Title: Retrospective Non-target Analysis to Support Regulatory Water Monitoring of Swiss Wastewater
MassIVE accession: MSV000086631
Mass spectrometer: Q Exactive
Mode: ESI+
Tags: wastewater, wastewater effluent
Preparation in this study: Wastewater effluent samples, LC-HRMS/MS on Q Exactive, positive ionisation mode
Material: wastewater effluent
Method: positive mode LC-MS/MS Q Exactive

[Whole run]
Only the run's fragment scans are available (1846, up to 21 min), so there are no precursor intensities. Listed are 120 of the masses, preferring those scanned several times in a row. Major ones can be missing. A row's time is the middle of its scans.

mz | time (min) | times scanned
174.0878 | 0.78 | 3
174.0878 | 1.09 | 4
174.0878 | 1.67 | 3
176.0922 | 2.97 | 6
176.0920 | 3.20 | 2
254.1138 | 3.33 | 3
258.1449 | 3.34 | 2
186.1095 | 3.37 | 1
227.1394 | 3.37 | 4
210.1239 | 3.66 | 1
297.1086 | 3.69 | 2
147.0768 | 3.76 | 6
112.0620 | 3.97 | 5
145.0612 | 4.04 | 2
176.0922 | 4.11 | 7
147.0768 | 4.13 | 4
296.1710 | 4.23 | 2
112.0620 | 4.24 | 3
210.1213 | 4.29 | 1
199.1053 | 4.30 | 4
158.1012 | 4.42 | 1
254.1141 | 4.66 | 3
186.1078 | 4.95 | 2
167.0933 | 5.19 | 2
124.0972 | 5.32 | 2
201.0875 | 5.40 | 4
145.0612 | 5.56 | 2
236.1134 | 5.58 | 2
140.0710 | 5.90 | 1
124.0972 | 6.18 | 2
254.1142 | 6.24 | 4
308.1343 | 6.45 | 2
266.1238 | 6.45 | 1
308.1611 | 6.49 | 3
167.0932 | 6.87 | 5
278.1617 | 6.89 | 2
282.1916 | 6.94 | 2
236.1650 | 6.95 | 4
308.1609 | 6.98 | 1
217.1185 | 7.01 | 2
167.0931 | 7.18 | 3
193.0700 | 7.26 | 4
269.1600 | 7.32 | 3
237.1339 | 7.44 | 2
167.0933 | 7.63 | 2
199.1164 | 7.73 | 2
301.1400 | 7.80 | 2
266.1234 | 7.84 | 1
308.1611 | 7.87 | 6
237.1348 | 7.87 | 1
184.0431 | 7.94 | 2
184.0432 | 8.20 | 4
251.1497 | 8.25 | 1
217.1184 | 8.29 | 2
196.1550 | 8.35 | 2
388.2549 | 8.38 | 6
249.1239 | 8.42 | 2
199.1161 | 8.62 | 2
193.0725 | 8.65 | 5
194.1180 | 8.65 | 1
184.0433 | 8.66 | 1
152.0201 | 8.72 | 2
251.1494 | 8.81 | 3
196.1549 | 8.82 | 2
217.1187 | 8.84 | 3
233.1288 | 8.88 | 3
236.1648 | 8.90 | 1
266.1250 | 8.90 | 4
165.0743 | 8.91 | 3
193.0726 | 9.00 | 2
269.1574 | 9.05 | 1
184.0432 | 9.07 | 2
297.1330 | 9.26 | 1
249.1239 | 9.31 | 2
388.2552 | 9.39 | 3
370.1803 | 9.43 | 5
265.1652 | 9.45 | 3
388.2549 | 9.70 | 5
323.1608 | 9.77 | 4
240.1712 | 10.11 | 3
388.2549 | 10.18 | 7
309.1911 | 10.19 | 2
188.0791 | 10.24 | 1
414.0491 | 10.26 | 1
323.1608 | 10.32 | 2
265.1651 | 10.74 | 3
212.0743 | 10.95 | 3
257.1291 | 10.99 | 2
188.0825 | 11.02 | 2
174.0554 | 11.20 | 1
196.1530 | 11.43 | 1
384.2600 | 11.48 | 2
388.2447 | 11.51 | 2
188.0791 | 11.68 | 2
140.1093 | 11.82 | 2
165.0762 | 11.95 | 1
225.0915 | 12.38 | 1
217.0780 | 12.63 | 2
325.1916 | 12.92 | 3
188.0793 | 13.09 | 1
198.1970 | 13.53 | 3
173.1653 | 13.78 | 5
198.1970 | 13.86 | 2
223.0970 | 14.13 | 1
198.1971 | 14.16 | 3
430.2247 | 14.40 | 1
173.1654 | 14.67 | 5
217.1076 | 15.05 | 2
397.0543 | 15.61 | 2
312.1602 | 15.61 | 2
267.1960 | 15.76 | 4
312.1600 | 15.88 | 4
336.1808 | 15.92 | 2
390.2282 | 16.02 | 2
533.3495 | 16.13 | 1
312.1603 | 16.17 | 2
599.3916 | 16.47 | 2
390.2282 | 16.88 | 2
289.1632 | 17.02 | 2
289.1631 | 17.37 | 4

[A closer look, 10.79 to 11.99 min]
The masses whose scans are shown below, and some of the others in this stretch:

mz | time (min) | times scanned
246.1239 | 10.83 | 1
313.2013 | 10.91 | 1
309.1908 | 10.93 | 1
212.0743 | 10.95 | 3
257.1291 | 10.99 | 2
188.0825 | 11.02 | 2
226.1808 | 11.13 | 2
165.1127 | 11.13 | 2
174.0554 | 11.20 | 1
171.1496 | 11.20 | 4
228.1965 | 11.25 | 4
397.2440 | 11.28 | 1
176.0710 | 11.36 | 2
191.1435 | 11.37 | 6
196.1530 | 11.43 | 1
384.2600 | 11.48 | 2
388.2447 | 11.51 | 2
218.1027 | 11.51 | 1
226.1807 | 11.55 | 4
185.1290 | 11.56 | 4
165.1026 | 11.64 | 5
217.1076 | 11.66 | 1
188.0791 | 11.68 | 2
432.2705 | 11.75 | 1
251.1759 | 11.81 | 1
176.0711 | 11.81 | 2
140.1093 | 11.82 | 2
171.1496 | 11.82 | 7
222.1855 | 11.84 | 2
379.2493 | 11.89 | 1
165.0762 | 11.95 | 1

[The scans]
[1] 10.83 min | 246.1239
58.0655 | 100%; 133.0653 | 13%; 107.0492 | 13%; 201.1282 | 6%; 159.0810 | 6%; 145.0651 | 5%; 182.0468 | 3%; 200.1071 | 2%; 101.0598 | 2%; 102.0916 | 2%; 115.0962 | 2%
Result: Low-mass fragments fit 107.0492 C7H7O+, 58.0655 C3H8N+. Candidate ion formulas, none certain: C13H16N3O2+ 0.38. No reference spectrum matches.

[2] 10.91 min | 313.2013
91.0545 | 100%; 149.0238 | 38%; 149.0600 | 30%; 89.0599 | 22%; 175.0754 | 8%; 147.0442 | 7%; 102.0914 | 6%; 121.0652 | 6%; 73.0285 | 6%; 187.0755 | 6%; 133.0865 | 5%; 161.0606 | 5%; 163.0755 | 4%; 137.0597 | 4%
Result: Low-mass fragments fit 133.0865 C6H13O3+, 121.0652 C8H9O+, 102.0914 C5H12NO+, 91.0545 C7H7+, 89.0599 C4H9O2+, 73.0285 C3H5O2+. No confident formula. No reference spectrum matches.

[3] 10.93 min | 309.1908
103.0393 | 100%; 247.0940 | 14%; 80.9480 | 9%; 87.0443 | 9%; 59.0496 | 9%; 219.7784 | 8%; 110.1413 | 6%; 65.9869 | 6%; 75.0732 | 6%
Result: Low-mass fragments fit 103.0393 C4H7O3+, 87.0443 C4H7O2+, 59.0496 C3H7O+. Candidate ion formulas, none certain: C14H29O7+ 0.21. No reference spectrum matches.

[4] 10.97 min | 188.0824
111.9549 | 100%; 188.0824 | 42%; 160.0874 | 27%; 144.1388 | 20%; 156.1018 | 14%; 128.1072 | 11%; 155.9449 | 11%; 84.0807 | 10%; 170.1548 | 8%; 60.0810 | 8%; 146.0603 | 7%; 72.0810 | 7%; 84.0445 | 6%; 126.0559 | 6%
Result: Neutral losses: CO to 160.0874. Low-mass fragments fit 160.0874 C9H10N3+, 128.1072 C7H14NO+, 84.0807 C5H10N+, 84.0445 C4H6NO+, 72.0810 C4H10N+, 60.0810 C3H10N+. No confident formula. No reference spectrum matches.

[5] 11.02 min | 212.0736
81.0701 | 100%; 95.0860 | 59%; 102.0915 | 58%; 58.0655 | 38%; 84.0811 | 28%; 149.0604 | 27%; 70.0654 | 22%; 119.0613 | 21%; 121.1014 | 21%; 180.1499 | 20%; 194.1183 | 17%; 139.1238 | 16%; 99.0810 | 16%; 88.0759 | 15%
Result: Low-mass fragments fit 121.1014 C9H13+, 99.0810 C6H11O+, 95.0860 C7H11+, 88.0759 C4H10NO+, 84.0811 C5H10N+, 81.0701 C6H9+, 70.0654 C4H8N+, 58.0655 C3H8N+. No confident formula. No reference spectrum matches.

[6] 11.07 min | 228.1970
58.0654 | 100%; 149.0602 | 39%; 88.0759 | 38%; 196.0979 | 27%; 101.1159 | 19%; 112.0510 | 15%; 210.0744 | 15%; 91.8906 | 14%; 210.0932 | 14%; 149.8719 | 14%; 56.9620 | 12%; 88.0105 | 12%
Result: Best ion formula, uncertain: C13H26NO2+. A better scan would help confirm this.

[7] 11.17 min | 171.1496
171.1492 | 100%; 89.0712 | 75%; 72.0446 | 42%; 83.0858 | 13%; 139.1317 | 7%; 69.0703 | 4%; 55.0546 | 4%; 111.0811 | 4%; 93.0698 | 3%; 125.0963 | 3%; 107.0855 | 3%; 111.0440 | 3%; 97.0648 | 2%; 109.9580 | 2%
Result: [M+H]+ of C9H18N2O; best candidate, uncertain: 3-Cyclohexyl-1,1-dimethylurea, CN(C)C(=O)NC1CCCCC1.
Peaks:
- 55.0546 = C4H7+
- 69.0703 = C5H9+
- 72.0446 = C3H6NO+ (loss of C6H13N)
- 83.0858 = C6H11+ (loss of C3H8N2O)
- 89.0712 = C3H9N2O+ (loss of C6H10)
- 111.0811 = C7H11O+ (loss of C2H8N2)
- 171.1492 = precursor
Ranked candidates for C9H18N2O [M+H]+:
- 3-Cyclohexyl-1,1-dimethylurea, CN(C)C(=O)NC1CCCCC1 0.64
- none of these 0.36

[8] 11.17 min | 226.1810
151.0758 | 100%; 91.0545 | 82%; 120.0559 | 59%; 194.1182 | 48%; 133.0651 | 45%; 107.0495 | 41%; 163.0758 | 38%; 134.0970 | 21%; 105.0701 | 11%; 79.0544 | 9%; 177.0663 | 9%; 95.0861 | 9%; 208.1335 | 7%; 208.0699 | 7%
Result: Best ion formula, uncertain: C13H24NO2+. The call may need more than this one scan.

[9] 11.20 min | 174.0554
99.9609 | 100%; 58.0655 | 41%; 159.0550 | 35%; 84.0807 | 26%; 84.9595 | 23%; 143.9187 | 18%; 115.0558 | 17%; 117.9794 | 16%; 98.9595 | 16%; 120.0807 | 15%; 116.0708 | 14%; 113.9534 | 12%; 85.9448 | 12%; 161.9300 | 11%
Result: No confident formula. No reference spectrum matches.

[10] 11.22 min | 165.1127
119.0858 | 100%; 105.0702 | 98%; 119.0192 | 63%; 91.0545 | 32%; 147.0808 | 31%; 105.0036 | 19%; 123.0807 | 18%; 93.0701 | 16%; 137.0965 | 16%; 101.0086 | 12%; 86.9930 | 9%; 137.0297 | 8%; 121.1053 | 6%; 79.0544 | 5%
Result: Best ion formula, uncertain: C7H17O4+. The call may need more than this one scan. Much of the strong signal is not assigned to this ion.

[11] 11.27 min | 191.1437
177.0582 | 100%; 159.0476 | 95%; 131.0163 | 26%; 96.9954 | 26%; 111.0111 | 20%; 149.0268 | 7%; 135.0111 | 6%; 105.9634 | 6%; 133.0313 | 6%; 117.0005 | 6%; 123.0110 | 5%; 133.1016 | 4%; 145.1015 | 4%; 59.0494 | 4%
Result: Best ion formula, uncertain: C13H19O+. Much of the strong signal is not assigned to this ion.

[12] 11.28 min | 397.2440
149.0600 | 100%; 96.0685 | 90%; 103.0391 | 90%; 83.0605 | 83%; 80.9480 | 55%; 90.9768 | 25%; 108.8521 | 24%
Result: Low-mass fragments fit 103.0391 C4H7O3+, 83.0605 C4H7N2+. No confident formula. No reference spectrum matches.

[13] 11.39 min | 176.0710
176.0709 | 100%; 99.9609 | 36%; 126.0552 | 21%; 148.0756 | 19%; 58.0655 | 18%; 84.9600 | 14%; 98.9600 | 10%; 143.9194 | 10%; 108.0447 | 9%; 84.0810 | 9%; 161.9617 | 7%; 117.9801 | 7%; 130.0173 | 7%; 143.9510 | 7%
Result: Best ion formula, uncertain: C10H10NO2+. The call may need more than this one scan.

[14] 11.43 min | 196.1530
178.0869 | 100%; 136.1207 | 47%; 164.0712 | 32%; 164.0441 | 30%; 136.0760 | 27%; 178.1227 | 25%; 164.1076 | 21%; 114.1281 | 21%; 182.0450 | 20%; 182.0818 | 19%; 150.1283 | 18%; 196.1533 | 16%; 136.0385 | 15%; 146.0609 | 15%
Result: No confident formula. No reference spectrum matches.

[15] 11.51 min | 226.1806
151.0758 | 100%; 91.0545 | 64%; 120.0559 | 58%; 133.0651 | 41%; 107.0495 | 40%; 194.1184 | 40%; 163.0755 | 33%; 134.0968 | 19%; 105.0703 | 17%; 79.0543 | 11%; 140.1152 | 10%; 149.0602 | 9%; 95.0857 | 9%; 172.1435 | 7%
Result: Best ion formula, uncertain: C13H24NO2+. The call may need more than this one scan.

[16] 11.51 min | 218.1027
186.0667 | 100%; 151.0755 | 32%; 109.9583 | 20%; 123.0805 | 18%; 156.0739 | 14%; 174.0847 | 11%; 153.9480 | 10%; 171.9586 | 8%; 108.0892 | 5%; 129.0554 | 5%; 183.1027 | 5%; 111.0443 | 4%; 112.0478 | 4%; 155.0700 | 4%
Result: Low-mass fragments fit 129.0554 C6H9O3+. No confident formula. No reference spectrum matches.

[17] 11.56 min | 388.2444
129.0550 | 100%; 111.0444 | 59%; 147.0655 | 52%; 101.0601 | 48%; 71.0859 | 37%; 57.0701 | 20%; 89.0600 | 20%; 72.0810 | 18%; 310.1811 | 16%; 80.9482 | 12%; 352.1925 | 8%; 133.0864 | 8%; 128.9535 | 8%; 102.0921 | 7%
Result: Low-mass fragments fit 147.0655 C6H11O4+, 133.0864 C6H13O3+, 129.0550 C6H9O3+, 111.0444 C6H7O2+, 101.0601 C5H9O2+, 89.0600 C4H9O2+, 72.0810 C4H10N+, 71.0859 C5H11+, 57.0701 C4H9+. No confident formula. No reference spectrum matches.

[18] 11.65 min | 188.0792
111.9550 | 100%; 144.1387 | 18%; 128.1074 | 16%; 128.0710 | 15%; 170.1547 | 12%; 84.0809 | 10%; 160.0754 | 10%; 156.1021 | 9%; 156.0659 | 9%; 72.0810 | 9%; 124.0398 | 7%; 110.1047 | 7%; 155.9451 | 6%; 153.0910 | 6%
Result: Low-mass fragments fit 156.0659 C7H10NO3+, 128.0710 C6H10NO2+, 84.0809 C5H10N+, 72.0810 C4H10N+. No confident formula. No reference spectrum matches.

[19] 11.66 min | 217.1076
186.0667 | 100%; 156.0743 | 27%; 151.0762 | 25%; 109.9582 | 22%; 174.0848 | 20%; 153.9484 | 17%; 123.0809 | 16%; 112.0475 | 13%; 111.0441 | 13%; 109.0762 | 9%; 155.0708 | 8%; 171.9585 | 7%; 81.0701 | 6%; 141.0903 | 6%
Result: Low-mass fragments fit 155.0708 C8H11O3+, 151.0762 C9H11O2+, 123.0809 C8H11O+, 111.0441 C6H7O2+, 109.0762 C6H9N2+, 81.0701 C6H9+. No confident formula. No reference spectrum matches.

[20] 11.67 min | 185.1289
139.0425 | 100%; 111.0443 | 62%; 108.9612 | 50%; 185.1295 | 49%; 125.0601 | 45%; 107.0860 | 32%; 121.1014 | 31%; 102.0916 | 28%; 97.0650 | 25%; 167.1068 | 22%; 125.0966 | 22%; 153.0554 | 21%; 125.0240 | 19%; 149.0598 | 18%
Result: Best ion formula, uncertain: C9H17N2O2+. A better scan would help confirm this.

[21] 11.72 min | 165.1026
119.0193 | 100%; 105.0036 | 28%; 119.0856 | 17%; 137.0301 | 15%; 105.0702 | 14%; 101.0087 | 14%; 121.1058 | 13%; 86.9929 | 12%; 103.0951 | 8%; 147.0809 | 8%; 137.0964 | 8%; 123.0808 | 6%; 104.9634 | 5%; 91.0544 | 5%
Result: Composition C9H13N2O+; not identified further. A better scan would help confirm this.

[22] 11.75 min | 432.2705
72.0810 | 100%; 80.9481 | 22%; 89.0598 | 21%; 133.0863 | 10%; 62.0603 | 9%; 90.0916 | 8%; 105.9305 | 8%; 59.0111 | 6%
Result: Low-mass fragments fit 133.0863 C6H13O3+, 90.0916 C4H12NO+, 89.0598 C4H9O2+, 72.0810 C4H10N+, 62.0603 C2H8NO+. No confident formula. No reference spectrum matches.

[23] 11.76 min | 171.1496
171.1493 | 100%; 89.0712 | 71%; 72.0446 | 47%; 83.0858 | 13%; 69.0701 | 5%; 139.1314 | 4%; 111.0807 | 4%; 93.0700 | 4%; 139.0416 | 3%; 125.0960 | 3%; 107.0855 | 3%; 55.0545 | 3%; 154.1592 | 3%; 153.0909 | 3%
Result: [M+H]+ of C9H18N2O; best candidate, uncertain: 3-Cyclohexyl-1,1-dimethylurea, CN(C)C(=O)NC1CCCCC1.
Peaks:
- 69.0701 = C5H9+
- 72.0446 = C3H6NO+ (loss of C6H13N)
- 83.0858 = C6H11+ (loss of C3H8N2O)
- 89.0712 = C3H9N2O+ (loss of C6H10)
- 93.0700 = C7H9+
- 107.0855 = C8H11+
- 111.0807 = C7H11O+ (loss of C2H8N2)
- 125.0960 = C8H13O+ (loss of CH6N2)
- 171.1493 = precursor
Ranked candidates for C9H18N2O [M+H]+:
- 3-Cyclohexyl-1,1-dimethylurea, CN(C)C(=O)NC1CCCCC1 0.63
- none of these 0.37

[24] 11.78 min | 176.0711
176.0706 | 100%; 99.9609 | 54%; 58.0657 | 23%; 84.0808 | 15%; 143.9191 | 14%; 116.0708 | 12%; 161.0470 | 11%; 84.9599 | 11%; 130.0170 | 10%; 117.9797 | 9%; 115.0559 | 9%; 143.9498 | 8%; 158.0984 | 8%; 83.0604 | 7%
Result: Best ion formula, uncertain: C10H10NO2+. The call may need more than this one scan.

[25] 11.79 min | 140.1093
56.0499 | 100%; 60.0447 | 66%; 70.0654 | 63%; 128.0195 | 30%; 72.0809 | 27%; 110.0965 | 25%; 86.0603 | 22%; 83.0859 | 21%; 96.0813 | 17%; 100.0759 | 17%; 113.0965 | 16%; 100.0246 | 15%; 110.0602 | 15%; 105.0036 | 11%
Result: Low-mass fragments fit 113.0965 C7H13O+, 96.0813 C6H10N+, 83.0859 C6H11+, 56.0499 C3H6N+. No confident formula. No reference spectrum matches.

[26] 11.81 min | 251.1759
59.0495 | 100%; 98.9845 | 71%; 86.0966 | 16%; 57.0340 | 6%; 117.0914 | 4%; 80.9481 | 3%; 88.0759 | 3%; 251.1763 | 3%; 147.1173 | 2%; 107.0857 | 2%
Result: Best ion formula, uncertain: C14H23N2O2+.
Peaks:
- 57.0340 = C3H5O+
- 59.0495 = C3H7O+
- 86.0966 = C5H12N+
- 117.0914 = C6H13O2+
- 251.1763 = precursor

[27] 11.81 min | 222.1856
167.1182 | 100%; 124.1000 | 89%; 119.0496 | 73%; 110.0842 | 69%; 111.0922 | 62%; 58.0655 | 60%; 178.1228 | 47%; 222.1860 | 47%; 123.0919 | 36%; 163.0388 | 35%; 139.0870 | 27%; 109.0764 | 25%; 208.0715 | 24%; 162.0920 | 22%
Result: C14H24NO+; most likely C14H23NO as [M+H]+. No structure assigned.

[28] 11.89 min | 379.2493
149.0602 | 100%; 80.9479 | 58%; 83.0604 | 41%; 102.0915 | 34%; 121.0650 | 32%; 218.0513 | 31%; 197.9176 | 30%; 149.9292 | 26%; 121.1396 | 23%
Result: Composition C22H35O5+; not identified further. A better scan would help confirm this.

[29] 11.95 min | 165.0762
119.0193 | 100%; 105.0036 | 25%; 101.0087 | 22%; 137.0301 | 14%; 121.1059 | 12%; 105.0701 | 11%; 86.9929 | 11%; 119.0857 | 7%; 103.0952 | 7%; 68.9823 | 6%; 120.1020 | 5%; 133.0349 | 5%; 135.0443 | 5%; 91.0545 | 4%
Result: No confident formula. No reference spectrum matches.

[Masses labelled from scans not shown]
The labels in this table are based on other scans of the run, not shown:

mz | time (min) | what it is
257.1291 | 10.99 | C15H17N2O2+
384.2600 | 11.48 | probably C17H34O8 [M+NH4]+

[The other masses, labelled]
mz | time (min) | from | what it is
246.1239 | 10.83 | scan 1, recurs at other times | not assigned (perhaps background, or a peak's tail)
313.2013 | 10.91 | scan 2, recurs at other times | not assigned (perhaps background, or a peak's tail)
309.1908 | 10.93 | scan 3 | not assigned
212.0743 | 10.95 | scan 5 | not assigned
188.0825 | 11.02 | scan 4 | not assigned
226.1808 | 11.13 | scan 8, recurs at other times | tentatively C13H24NO2+ (perhaps background, or a peak's tail)
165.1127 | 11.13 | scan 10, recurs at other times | tentatively C7H17O4+ (the spectrum may be mixed) (perhaps background, or a peak's tail)
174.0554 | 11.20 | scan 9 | not assigned
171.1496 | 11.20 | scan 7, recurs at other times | tentatively 3-Cyclohexyl-1,1-dimethylurea, C9H18N2O [M+H]+ (perhaps background, or a peak's tail)
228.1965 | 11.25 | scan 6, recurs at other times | tentatively C13H26NO2+ (perhaps background, or a peak's tail)
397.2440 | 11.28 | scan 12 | not assigned
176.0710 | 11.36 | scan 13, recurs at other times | tentatively C10H10NO2+ (perhaps background, or a peak's tail)
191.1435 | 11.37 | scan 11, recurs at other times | tentatively C13H19O+ (the spectrum may be mixed) (perhaps background, or a peak's tail)
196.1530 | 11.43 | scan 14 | not assigned
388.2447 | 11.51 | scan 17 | not assigned
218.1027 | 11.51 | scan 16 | not assigned
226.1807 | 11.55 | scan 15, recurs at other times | tentatively C13H24NO2+ (perhaps background, or a peak's tail)
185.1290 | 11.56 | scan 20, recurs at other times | tentatively C9H17N2O2+ (perhaps background, or a peak's tail)
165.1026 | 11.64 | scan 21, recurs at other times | probably C9H13N2O+ (perhaps background, or a peak's tail)
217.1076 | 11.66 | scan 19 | not assigned
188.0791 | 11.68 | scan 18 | not assigned
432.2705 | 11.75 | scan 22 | not assigned
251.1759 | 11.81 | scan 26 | tentatively C14H23N2O2+
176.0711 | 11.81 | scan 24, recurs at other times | tentatively C10H10NO2+ (perhaps background, or a peak's tail)
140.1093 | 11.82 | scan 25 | not assigned
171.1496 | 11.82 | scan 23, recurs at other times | tentatively 3-Cyclohexyl-1,1-dimethylurea, C9H18N2O [M+H]+ (perhaps background, or a peak's tail)
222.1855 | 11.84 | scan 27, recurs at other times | probably C14H23NO [M+H]+ (perhaps background, or a peak's tail)
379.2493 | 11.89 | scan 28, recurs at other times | probably C22H35O5+ (perhaps background, or a peak's tail)
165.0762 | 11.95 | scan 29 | not assigned